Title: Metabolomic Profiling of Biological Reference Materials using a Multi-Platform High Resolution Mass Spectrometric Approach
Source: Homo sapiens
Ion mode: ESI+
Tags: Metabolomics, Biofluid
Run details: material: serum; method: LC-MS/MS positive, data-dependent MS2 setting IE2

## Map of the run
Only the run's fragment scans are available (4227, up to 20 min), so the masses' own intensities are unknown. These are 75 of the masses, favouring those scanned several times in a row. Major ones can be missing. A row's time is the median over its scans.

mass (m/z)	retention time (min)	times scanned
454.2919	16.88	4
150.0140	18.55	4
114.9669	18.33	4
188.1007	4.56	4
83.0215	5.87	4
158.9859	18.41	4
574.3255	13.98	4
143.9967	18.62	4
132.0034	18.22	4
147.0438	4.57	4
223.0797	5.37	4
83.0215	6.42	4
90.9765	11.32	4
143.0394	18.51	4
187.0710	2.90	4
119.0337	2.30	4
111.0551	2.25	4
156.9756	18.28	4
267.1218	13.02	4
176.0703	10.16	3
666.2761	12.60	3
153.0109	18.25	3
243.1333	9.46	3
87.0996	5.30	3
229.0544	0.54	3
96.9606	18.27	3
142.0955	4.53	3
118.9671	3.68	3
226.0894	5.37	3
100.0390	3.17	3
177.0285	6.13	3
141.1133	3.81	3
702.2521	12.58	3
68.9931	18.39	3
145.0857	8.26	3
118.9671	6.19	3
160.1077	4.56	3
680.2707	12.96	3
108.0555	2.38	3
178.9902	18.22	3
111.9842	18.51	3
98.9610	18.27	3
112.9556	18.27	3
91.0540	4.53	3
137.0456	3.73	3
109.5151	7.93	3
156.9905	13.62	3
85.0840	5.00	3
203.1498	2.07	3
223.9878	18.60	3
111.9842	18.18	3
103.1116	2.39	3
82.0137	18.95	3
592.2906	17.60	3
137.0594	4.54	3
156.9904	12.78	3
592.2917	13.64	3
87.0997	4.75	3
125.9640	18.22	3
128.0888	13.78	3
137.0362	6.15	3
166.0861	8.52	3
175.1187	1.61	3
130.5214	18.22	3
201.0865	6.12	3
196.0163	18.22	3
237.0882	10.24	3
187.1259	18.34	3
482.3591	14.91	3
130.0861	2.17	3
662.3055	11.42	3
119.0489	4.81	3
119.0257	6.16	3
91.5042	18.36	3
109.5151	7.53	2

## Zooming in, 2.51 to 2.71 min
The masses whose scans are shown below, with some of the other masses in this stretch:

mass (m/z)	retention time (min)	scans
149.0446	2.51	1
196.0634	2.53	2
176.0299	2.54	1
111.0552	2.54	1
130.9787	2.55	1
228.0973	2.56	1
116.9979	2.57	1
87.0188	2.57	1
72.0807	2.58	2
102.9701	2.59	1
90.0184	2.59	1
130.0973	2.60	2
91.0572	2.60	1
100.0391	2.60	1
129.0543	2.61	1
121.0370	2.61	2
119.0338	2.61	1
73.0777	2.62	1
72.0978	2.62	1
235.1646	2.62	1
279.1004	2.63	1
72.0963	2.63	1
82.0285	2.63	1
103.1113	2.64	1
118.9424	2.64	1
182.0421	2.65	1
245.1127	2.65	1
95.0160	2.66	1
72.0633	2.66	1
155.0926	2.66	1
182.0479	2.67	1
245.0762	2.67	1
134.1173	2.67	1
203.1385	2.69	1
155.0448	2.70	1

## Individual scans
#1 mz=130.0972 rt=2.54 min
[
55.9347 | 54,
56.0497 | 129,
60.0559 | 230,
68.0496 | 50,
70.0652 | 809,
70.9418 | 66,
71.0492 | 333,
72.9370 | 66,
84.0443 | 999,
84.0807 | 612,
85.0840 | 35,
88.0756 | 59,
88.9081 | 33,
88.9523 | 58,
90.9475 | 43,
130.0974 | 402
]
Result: The ion is C5H12N3O+. Estimated probability 0.98.
Ranked candidates for C5H11N3O [M+H]+: 4-guanidinobutanal, N=C(N)NCCCC=O: 0.24; 2-hydroxypyrrolidine-1-carboximidamide, N=C(N)N1CCCC1O: 0.04; something else: 0.72
Peak assignments: 56.0497 C3H6N+ loss of C2H6N2O; 68.0496 C4H6N+ loss of CH6N2O; 70.0652 C4H8N+ loss of CH4N2O; 71.0492 C4H7O+ loss of CH5N3; 84.0443 C4H6NO+ loss of CH6N2; 88.0756 C4H10NO+ loss of CH2N2; 130.0974 C5H12N3O+ (precursor)

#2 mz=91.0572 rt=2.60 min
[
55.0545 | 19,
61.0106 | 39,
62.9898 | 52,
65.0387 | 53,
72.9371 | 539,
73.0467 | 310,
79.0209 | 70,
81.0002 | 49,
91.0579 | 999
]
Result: Precursor loses H2O to 73.0467. No formula scored well. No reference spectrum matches.

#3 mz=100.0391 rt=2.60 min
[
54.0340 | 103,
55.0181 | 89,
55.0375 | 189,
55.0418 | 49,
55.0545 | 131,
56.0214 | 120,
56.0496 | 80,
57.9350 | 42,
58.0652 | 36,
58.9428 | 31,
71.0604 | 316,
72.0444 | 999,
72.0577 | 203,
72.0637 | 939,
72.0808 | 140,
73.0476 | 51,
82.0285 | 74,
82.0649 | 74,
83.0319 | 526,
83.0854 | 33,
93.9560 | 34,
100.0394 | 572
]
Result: C4H6NO2+; most likely C4H5NO2 as [M+H]+. No structure assigned.

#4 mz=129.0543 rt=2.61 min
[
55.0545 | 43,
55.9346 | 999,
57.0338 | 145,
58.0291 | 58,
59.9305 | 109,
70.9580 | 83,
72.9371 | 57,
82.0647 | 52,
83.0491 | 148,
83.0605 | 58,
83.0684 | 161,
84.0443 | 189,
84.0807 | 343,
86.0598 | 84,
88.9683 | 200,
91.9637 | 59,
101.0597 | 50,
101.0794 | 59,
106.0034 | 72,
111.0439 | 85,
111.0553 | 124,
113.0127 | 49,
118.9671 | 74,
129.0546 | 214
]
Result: Precursor loses CH2O2 to 83.0491. Fragments with one fitting formula: 111.0439 C6H7O2+, 84.0443 C4H6NO+, 83.0605 C4H7N2+, 83.0491 C5H7O+, 58.0291 C2H4NO+, 57.0338 C3H5O+. Commonly read as 84.0443 (glutamate or glutamine fragment), though other structures fit. No formula scored well. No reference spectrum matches.

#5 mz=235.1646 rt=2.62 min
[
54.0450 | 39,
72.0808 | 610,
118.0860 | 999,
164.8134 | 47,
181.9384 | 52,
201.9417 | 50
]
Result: Tentative composition C10H23N2O4+. Estimated probability 0.71. Class: Carboxylic acids and derivatives.
Peak assignments: 72.0808 C4H10N+ loss of C6H13NO4; 118.0860 C5H12NO2+ loss of C5H11NO2

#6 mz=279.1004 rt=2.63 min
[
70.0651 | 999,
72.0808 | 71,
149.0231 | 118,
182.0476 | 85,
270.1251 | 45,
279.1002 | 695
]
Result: C10H19N2O5S+; most likely C10H18N2O5S as [M+H]+. No structure assigned. Estimated probability 0.73.
Ranked candidates for C10H18N2O5S [M+H]+: CS(=O)(=O)CCC(NC(=O)C1CCCN1)C(=O)O: 0.07; C=CCNCC(=O)NC(CCS(C)(=O)=O)C(=O)O: 0.04; CS(=O)(=O)CCC(NC(=O)CNC1CC1)C(=O)O: 0.04; something else: 0.85
Peak assignments: 70.0651 C4H8N+; 72.0808 C4H10N+; 149.0231 C8H5O3+; 182.0476 C5H12NO4S+ loss of C5H7NO; 279.1002 C10H19N2O5S+ (precursor)

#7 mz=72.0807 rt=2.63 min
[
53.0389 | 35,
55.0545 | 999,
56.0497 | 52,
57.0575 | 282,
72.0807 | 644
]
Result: The ion is C4H10N+. Estimated probability 1.00.
Peak assignments: 55.0545 C4H7+ loss of NH3; 56.0497 C3H6N+ loss of CH4; 72.0807 C4H10N+ (precursor)

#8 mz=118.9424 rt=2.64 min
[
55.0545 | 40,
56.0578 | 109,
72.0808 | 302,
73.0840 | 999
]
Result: Reads as inorganic or metal-containing ion. A better scan would help confirm this. Estimated probability 0.61.

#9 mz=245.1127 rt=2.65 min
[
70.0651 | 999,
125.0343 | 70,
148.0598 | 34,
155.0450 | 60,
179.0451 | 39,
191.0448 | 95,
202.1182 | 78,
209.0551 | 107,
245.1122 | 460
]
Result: Likely Prolylglutamic acid, O=C(O)CCC(NC(=O)C1CCCN1)C(=O)O or a close isomer (C10H16N2O5, [M+H]+). Estimated probability 0.71.
Peak assignments: 70.0651 C4H8N+ loss of C6H9NO5; 125.0343 C5H5N2O2+ loss of C5H12O3; 155.0450 C6H7N2O3+ loss of C4H10O2; 245.1122 C10H17N2O5+ (precursor)

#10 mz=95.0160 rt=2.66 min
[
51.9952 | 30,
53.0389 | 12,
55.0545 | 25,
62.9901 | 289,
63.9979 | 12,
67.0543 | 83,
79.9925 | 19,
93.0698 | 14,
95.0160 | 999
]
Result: The ion is C2H7O2S+. A better scan would help confirm this. Estimated probability 0.96.
Peak assignments: 62.9901 CH3OS+ loss of CH4O; 95.0160 C2H7O2S+ (precursor)

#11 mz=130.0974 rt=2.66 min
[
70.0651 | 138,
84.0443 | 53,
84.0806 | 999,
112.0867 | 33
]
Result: The ion is C5H12N3O+.

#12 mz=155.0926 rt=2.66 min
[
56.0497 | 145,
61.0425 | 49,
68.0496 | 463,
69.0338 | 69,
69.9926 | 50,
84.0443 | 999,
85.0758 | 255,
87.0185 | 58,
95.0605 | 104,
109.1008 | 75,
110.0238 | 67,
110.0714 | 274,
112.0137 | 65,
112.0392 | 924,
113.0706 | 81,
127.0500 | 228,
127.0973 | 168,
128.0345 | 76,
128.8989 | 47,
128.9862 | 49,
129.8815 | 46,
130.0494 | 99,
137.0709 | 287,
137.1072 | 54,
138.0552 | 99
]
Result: C6H11N4O+; most likely C6H10N4O as [M+H]+. No structure assigned. Estimated probability 0.80.
Peak assignments: 56.0497 C3H6N+ loss of C3H5N3O; 68.0496 C4H6N+ loss of C2H5N3O; 69.0338 C4H5O+ loss of C2H6N4; 84.0443 C4H6NO+ loss of C2H5N3; 85.0758 C4H9N2+ loss of C2H2N2O; 95.0605 C5H7N2+ loss of CH4N2O; 110.0714 C5H8N3+ loss of CH3NO; 113.0706 C5H9N2O+ loss of CH2N2; 127.0973 C5H11N4+ loss of CO

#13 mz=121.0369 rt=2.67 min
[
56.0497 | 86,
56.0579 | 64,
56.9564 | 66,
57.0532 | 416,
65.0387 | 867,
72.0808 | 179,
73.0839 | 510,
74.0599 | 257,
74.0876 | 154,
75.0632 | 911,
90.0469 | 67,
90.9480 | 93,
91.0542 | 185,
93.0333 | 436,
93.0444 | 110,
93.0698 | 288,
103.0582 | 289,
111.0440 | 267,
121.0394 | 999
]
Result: Fragments with one fitting formula: 56.0497 C3H6N+. No formula scored well. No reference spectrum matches.

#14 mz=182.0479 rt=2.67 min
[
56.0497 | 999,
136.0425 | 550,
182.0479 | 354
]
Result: Likely methionine sulfone, CS(=O)(=O)CCC(N)C(=O)O or a close isomer (C5H11NO4S, [M+H]+). Estimated probability 0.72.
Ranked candidates for C5H11NO4S [M+H]+: methionine sulfone, CS(=O)(=O)CCC(N)C(=O)O: 0.43; something else: 0.57
Peak assignments: 56.0497 C3H6N+ loss of C2H6O4S; 136.0425 C4H10NO2S+ loss of CH2O2; 182.0479 C5H12NO4S+ (precursor)

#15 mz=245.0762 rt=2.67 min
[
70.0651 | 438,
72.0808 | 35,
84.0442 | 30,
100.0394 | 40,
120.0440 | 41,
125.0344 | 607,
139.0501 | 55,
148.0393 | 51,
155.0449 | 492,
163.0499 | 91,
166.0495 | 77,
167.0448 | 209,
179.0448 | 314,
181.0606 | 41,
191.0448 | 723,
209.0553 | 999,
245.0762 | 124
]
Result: [M+H]+, C9H12N2O6, OCC1OC(c2cnc(O)nc2O)C(O)C1O, Pseudouridine [level 2].
Peak assignments: 84.0442 C4H6NO+ loss of C5H7NO5; 100.0394 C4H6NO2+ loss of C5H7NO4; 120.0440 C7H6NO+ loss of C2H7NO5; 125.0344 C5H5N2O2+ loss of C4H8O4; 139.0501 C6H7N2O2+ loss of C3H6O4; 148.0393 C8H6NO2+; 155.0449 C6H7N2O3+ loss of C3H6O3; 163.0499 C8H7N2O2+; 166.0495 C8H8NO3+ loss of CH5NO3; 167.0448 C7H7N2O3+ loss of C2H6O3; 179.0448 C8H7N2O3+; 181.0606 C8H9N2O3+ loss of CH2O2 + H2O; 191.0448 C9H7N2O3+ loss of 3 H2O; 209.0553 C9H9N2O4+ loss of 2 H2O; 245.0762 C9H13N2O6+ (precursor)

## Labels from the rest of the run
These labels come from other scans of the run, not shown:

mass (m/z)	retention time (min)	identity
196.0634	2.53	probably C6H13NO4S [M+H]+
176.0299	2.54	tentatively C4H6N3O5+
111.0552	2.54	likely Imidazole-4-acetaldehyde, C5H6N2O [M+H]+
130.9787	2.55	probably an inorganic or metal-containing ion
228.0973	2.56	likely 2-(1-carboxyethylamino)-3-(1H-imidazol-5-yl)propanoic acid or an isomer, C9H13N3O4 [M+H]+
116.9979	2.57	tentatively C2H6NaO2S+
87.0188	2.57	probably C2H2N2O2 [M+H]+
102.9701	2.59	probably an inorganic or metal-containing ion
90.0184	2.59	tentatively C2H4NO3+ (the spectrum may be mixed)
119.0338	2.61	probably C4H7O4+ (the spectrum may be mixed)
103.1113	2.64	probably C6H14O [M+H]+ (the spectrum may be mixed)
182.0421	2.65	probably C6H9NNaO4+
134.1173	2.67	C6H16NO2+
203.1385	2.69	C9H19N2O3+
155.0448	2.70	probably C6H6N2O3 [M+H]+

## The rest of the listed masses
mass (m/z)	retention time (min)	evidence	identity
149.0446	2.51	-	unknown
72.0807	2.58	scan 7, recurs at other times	C4H10N+ (perhaps background, or a peak's tail)
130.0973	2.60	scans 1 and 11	C5H12N3O+
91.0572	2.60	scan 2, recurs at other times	unknown (perhaps background, or a peak's tail)
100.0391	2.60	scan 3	probably C4H5NO2 [M+H]+
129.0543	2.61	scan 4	unknown
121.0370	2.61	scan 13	unknown
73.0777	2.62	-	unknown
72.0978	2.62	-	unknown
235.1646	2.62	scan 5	tentatively C10H23N2O4+
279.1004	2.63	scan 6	probably C10H18N2O5S [M+H]+
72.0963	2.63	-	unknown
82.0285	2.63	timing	probably [M+H-H2O]+ of the molecule that gives 100.0391 (C4H5NO2)
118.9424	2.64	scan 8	probably an inorganic or metal-containing ion
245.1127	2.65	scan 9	likely Prolylglutamic acid or an isomer, C10H16N2O5 [M+H]+
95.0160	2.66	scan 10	probably C2H7O2S+
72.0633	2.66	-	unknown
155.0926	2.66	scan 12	probably C6H10N4O [M+H]+
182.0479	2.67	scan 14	likely methionine sulfone or an isomer, C5H11NO4S [M+H]+
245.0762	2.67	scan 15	putatively Pseudouridine, C9H12N2O6 [M+H]+

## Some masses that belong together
- At 2.60 min, 2 masses probably come from one molecule, C4H5NO2: 100.0391 [M+H]+ and 82.0285 [M+H-H2O]+.